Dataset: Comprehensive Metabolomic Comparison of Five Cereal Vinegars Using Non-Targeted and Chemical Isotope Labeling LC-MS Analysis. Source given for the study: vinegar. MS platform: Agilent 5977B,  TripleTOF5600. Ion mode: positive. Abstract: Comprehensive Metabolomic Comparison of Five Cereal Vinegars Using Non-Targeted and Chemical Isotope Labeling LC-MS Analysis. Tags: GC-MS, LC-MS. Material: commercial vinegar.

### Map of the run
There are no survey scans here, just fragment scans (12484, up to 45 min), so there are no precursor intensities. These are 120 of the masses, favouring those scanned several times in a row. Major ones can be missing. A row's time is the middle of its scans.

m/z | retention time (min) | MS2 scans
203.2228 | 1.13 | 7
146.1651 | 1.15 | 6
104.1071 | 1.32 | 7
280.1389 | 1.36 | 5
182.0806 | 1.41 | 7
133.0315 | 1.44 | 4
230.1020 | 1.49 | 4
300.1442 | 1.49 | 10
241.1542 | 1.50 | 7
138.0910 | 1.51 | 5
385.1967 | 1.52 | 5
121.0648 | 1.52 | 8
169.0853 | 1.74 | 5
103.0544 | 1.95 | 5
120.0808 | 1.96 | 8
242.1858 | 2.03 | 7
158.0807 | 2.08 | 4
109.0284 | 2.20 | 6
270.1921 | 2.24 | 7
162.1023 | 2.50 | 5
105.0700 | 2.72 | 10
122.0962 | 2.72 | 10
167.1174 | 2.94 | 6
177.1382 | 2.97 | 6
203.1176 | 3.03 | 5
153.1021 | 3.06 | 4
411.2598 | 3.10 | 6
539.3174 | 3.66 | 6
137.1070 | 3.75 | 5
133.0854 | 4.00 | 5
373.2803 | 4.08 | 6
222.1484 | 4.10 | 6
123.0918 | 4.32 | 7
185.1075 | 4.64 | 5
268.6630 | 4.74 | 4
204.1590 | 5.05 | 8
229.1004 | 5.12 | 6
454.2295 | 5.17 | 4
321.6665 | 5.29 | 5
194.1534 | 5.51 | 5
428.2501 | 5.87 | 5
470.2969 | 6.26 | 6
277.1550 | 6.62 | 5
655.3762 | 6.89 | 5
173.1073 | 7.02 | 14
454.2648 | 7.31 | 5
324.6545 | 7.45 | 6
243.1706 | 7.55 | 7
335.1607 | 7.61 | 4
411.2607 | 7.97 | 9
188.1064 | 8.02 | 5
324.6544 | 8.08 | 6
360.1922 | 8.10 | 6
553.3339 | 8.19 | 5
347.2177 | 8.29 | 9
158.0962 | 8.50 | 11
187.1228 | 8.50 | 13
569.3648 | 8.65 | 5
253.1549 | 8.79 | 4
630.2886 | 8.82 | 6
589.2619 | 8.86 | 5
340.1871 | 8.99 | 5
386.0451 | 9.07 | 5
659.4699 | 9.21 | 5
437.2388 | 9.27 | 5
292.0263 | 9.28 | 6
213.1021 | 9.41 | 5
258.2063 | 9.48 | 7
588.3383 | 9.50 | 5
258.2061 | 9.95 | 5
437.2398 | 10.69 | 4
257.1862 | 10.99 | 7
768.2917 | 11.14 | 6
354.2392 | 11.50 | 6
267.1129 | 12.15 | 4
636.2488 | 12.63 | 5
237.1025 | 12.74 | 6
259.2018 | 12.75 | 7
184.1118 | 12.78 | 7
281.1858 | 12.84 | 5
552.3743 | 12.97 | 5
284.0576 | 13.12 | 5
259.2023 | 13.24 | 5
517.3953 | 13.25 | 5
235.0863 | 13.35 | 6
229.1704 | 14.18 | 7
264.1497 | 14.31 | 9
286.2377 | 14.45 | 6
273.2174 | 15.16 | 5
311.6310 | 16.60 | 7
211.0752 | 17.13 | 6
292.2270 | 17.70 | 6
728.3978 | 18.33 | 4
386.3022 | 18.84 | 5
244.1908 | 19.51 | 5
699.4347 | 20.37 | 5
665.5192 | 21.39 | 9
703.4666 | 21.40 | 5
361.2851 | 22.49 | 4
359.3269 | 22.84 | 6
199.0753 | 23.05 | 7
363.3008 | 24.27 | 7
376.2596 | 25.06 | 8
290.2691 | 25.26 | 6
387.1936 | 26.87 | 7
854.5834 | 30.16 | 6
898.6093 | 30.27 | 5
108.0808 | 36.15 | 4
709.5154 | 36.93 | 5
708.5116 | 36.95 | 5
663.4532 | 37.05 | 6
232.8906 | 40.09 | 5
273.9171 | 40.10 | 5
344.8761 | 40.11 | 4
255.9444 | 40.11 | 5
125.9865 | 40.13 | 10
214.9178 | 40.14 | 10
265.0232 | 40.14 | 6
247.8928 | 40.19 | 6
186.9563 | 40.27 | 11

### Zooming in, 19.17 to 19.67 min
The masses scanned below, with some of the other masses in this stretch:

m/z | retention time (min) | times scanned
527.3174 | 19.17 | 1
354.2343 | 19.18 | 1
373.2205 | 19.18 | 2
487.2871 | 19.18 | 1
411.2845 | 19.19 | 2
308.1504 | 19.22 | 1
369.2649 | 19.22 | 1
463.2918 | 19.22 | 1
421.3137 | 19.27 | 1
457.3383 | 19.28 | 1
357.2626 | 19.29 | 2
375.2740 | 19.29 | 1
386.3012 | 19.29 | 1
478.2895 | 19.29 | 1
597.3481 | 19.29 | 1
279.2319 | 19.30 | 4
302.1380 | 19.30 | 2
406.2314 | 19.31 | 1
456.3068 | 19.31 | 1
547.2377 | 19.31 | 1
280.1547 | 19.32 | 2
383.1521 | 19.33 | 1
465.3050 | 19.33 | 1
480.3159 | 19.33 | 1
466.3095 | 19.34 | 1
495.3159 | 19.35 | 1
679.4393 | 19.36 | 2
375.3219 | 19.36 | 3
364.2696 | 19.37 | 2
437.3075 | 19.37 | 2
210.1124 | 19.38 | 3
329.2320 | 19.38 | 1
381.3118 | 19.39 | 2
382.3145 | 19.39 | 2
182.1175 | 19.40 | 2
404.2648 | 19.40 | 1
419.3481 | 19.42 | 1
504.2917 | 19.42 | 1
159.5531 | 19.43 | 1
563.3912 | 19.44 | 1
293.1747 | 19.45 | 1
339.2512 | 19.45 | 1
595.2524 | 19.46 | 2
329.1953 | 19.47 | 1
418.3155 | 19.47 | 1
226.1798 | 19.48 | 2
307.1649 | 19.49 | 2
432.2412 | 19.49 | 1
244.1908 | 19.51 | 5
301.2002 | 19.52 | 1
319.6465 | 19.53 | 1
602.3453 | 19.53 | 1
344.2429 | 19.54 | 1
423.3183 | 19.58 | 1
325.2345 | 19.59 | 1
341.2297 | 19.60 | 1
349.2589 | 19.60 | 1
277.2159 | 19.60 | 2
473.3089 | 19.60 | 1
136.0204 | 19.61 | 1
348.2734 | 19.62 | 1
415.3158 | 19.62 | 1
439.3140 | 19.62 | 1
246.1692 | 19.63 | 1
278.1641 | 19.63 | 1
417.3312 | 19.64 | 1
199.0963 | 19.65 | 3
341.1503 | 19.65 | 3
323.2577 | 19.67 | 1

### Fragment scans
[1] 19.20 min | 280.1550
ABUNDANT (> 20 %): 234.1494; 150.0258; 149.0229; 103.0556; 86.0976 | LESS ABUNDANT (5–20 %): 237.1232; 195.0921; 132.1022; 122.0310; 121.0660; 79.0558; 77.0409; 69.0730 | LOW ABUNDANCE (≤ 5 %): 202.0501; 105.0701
Tentative composition C15H22NO4+. Class: Carboxylic acids and derivatives.
Peak assignments:
- m/z 86.0976 C5H12N+ loss of C10H10O4
- m/z 105.0701 C8H9+ loss of C7H13NO4
- m/z 121.0660 C8H9O+ loss of C7H13NO3
- m/z 132.1022 C6H14NO2+ loss of C9H8O2
- m/z 149.0229 C8H5O3+ loss of C7H17NO
- m/z 234.1494 C14H20NO2+ loss of CH2O2

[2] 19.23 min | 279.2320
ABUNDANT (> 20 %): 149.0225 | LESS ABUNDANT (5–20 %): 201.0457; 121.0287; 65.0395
Tentative composition C18H31O2+. The call may need more than this one scan. Some main peaks are unassigned, so the spectrum may be mixed.

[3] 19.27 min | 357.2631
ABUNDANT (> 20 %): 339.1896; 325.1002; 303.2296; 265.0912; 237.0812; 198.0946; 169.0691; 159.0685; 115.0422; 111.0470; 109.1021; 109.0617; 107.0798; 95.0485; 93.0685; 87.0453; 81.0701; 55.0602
The ion is C20H37O5+. Some main peaks are unassigned, so the spectrum may be mixed.

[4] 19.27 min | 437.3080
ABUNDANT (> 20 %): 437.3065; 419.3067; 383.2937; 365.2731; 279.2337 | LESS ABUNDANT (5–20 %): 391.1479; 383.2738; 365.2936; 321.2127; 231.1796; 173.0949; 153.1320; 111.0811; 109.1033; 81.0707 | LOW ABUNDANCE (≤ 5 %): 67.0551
Small ions: 111.0811 C7H11O+, 81.0707 C6H9+.

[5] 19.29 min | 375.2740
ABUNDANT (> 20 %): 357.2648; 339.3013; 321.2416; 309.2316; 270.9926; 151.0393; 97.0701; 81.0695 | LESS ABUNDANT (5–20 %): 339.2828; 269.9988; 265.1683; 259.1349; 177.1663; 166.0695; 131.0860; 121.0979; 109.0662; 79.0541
Tentative composition C20H39O6+.

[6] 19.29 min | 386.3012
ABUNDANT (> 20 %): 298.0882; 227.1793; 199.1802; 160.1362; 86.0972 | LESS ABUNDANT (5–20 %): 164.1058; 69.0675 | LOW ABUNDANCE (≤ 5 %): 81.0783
C20H40N3O4+; most likely C20H39N3O4 as [M+H]+. No structure assigned. Class: Polypeptides.
Peak assignments:
- m/z 86.0972 C5H12N+
- m/z 164.1058 C10H14NO+
- m/z 199.1802 C11H23N2O+ loss of C9H17NO3
- m/z 227.1793 C17H23+

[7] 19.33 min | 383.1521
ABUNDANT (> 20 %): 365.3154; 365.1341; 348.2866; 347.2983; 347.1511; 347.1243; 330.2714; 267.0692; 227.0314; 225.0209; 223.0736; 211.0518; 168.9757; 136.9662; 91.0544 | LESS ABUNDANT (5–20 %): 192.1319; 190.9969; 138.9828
Tentative composition C22H24ClN2O2+.

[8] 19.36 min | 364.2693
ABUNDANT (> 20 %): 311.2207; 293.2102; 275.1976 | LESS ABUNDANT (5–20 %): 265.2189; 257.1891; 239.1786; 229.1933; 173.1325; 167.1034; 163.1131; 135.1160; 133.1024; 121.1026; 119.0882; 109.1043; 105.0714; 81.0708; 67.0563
The ion is C18H38NO6+. This ion alone may not settle the call.
Peak assignments:
- m/z 81.0708 C6H9+
- m/z 133.1024 C10H13+
- m/z 135.1160 C10H15+
- m/z 173.1325 C13H17+
- m/z 293.2102 C18H29O3+
- m/z 311.2207 C18H31O4+ loss of 2 H2O + NH3

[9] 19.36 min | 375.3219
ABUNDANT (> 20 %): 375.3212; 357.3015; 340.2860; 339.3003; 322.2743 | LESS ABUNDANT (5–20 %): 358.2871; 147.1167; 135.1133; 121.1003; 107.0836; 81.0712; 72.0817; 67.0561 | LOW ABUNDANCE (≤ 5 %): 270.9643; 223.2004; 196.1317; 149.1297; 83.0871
Losses from the precursor: H2O + NH3 to 340.2860, 2 H2O to 339.3003. Small ions: 147.1167 C11H15+, 72.0817 C4H10N+.

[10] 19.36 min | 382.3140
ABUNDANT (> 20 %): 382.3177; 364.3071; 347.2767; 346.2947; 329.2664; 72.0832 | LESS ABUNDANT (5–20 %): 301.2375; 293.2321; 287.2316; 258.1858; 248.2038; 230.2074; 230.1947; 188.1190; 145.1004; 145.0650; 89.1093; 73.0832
Tentative composition C22H41N2O3+. What was isolated is the M+1 isotope of that ion.

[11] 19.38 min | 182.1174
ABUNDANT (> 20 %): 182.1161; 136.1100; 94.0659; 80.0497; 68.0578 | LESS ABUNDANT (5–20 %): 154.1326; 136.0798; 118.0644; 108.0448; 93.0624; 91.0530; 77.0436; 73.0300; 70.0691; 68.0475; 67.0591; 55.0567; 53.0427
The ion is C10H16NO2+. May be an in-source fragment.
Peak assignments:
- m/z 80.0497 C5H6N+ loss of C5H10O2
- m/z 91.0530 C7H7+ loss of C3H9NO2
- m/z 94.0659 C6H8N+ loss of C4H8O2
- m/z 108.0448 C6H6NO+ loss of C4H10O
- m/z 118.0644 C8H8N+
- m/z 182.1161 C10H16NO2+ precursor

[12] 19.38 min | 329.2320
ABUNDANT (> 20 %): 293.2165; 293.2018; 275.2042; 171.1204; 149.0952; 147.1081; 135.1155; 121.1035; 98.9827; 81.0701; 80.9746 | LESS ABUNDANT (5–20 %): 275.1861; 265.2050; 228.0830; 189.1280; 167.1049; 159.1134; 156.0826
C18H33O5+; most likely C18H32O5 as [M+H]+. No structure assigned. Some main peaks are unassigned, so the spectrum may be mixed.

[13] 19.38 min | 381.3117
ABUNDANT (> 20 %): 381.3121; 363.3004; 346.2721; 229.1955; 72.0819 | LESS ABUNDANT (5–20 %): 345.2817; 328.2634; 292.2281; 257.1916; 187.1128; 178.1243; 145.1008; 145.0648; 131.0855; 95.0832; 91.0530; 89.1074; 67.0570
C22H41N2O3+; most likely C22H40N2O3 as [M+H]+. No structure assigned.
Candidates for C22H40N2O3 [M+H]+, with the chance of each:
- CCCCCC(O)C=CC1CCC(=O)C1CCCCC(=O)NCCCCN (in silico) 13%
- other 87%
Peak assignments:
- m/z 72.0819 C4H10N+
- m/z 89.1074 C4H13N2+
- m/z 131.0855 C10H11+
- m/z 145.0648 C10H9O+
- m/z 145.1008 C11H13+
- m/z 187.1128 C13H15O+
- m/z 292.2281 C18H30NO2+ loss of C4H11NO
- m/z 328.2634 C22H34NO+ loss of 2 H2O + NH3
- m/z 346.2721 C22H36NO2+ loss of H2O + NH3
- m/z 363.3004 C22H39N2O2+ loss of H2O
- m/z 381.3121 C22H41N2O3+ precursor

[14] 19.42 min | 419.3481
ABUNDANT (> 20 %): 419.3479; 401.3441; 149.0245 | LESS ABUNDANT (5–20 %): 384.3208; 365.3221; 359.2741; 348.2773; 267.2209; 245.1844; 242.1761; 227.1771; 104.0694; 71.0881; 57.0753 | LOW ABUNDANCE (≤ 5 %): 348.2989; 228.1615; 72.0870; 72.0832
Small ions: 104.0694 C4H10NO2+.

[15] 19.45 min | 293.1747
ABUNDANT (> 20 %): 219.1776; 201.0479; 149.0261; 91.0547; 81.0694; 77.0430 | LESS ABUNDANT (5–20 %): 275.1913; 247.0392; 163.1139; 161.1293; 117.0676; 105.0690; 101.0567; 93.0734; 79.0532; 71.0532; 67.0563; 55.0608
The ion is C17H25O4+.

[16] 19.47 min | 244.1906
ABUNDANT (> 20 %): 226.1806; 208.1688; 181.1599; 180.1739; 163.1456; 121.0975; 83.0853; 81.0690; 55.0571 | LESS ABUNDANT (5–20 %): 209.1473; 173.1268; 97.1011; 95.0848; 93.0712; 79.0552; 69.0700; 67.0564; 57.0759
The ion is C13H26NO3+.
Peak assignments:
- m/z 69.0700 C5H9+ loss of C8H17NO3
- m/z 79.0552 C6H7+
- m/z 81.0690 C6H9+ loss of C7H17NO3
- m/z 83.0853 C6H11+ loss of C7H15NO3
- m/z 95.0848 C7H11+ loss of C6H15NO3
- m/z 97.1011 C7H13+ loss of C6H13NO3
- m/z 180.1739 C12H22N+ loss of CH2O2 + H2O
- m/z 181.1599 C12H21O+ loss of CH5NO2
- m/z 208.1688 C13H22NO+ loss of 2 H2O
- m/z 226.1806 C13H24NO2+ loss of H2O

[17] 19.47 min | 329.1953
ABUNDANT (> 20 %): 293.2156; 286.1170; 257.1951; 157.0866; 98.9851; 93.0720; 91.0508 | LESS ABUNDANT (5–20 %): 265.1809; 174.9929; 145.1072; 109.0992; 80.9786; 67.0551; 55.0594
Small ions: 157.0866 C8H13O3+, 145.1072 C5H13N4O+, 67.0551 C5H7+.

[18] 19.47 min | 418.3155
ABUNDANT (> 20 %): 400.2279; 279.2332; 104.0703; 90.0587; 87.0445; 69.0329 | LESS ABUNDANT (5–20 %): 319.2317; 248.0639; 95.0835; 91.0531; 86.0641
Small ions: 104.0703 C4H10NO2+, 87.0445 C4H7O2+.

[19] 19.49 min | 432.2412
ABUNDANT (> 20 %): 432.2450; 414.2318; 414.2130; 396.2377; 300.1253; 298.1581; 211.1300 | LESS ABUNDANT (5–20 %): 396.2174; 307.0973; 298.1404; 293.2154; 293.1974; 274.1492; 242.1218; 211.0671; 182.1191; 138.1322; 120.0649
Losses from the precursor: H2O to 414.2318. Small ions: 120.0649 C4H10NO3+.

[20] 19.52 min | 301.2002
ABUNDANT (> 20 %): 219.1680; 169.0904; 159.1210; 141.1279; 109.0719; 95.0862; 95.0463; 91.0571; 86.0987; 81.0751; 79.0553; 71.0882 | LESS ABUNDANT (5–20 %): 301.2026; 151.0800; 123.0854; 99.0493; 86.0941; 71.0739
Small ions: 95.0862 C7H11+, 79.0553 C6H7+.

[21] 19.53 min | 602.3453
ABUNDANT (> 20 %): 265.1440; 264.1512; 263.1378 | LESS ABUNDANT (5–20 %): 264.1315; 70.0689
Tentative composition C31H46N5O7+. What was isolated is the M+2 isotope of that ion.

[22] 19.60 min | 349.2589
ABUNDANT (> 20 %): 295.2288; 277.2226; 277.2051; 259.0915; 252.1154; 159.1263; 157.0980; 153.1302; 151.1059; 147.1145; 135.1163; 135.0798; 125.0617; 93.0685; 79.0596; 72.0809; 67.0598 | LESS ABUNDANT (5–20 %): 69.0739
Tentative composition C18H37O6+. This ion alone may not settle the call.

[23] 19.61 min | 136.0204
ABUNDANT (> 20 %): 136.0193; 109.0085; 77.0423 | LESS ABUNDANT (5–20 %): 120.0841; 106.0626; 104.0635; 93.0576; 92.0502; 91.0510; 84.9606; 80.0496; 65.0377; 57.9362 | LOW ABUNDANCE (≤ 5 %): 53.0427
Losses from the precursor: HCN to 109.0085.

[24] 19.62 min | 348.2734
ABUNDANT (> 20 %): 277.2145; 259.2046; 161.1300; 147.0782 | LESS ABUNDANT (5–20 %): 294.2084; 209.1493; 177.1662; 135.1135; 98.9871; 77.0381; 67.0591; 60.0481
Formula candidates: C18H38NO5+, score 0.18. Small ions: 77.0381 C6H5+.

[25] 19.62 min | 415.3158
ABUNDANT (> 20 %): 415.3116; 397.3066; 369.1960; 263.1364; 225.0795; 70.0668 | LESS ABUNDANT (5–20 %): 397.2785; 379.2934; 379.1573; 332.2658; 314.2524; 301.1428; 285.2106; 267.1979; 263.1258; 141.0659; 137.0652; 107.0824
Losses from the precursor: H2O to 397.3066, 2 H2O to 379.2934.

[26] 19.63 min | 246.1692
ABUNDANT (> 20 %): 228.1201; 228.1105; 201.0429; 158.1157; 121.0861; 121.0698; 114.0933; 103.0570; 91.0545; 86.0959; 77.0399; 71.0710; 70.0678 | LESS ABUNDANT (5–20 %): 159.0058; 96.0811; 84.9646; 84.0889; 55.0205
Tentative composition C12H24NO4+. The call may need more than this one scan.

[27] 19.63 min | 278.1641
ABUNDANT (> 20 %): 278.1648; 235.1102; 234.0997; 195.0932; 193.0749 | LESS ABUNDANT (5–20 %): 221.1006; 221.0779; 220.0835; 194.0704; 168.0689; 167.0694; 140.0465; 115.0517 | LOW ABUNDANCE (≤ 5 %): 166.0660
Tentative composition C18H20N3+.
Peak assignments:
- m/z 166.0660 C12H8N+ loss of C6H12N2
- m/z 193.0749 C13H9N2+ loss of C5H11N
- m/z 194.0704 C12H8N3+ loss of C6H12
- m/z 195.0932 C13H11N2+ loss of C5H9N
- m/z 235.1102 C15H13N3+•
- m/z 278.1648 C18H20N3+ precursor

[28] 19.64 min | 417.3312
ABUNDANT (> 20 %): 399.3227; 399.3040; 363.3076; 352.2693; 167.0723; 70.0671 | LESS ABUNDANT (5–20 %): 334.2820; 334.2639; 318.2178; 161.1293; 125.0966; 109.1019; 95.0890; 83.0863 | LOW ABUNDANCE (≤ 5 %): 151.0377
Losses from the precursor: H2O to 399.3227. Small ions: 109.1019 C8H13+, 83.0863 C6H11+.

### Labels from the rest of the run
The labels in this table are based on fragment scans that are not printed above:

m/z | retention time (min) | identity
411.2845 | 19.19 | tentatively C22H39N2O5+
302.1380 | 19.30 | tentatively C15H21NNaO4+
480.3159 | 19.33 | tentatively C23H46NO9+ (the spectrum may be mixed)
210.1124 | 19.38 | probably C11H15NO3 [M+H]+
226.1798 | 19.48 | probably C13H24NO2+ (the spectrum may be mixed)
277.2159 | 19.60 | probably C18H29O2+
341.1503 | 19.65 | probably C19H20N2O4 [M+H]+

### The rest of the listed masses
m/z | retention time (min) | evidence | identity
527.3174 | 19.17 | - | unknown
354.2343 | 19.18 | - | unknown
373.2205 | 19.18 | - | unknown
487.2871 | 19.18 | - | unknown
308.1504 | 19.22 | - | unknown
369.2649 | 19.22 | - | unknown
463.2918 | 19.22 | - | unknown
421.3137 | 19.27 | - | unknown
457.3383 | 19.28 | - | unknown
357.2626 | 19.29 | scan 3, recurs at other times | probably C20H37O5+ (the spectrum may be mixed) (perhaps background, or a peak's tail)
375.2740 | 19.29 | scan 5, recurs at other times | tentatively C20H39O6+ (perhaps background, or a peak's tail)
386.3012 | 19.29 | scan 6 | probably C20H39N3O4 [M+H]+
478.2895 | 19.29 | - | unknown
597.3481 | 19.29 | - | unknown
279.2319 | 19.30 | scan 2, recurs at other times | tentatively C18H31O2+ (the spectrum may be mixed) (perhaps background, or a peak's tail)
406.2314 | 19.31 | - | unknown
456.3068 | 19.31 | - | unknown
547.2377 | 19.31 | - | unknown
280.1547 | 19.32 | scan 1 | tentatively C15H22NO4+
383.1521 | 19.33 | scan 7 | tentatively C22H24ClN2O2+
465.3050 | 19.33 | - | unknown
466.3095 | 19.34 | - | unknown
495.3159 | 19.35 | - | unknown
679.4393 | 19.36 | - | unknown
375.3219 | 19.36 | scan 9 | unknown
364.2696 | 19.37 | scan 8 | probably C18H38NO6+
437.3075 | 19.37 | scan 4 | unknown
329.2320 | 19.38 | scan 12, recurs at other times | probably C18H32O5 [M+H]+ (the spectrum may be mixed) (perhaps background, or a peak's tail)
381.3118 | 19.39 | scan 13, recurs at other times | probably C22H40N2O3 [M+H]+ (perhaps background, or a peak's tail)
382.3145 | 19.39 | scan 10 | perhaps an isotope peak of C22H41N2O3+
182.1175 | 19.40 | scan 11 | C10H16NO2+
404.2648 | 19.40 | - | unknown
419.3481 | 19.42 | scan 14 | unknown
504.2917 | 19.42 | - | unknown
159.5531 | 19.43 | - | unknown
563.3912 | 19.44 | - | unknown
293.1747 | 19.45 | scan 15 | probably C17H25O4+
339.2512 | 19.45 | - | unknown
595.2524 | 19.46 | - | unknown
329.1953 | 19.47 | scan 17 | unknown
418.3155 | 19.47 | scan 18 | unknown
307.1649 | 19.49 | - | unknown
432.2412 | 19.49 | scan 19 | unknown
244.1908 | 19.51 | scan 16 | C13H26NO3+
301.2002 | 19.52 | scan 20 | unknown
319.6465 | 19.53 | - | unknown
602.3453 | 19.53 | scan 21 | perhaps an isotope peak of C31H46N5O7+
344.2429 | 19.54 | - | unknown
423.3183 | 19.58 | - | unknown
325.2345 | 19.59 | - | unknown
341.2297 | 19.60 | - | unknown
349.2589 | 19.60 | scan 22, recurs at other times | tentatively C18H37O6+ (perhaps background, or a peak's tail)
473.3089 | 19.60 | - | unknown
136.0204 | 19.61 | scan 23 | unknown
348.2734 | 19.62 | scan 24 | unknown
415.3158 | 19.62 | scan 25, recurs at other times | unknown (perhaps background, or a peak's tail)
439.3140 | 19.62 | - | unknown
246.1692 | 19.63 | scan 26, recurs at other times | tentatively C12H24NO4+ (perhaps background, or a peak's tail)
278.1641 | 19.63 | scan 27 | tentatively C18H20N3+
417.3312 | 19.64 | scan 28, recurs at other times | unknown (perhaps background, or a peak's tail)
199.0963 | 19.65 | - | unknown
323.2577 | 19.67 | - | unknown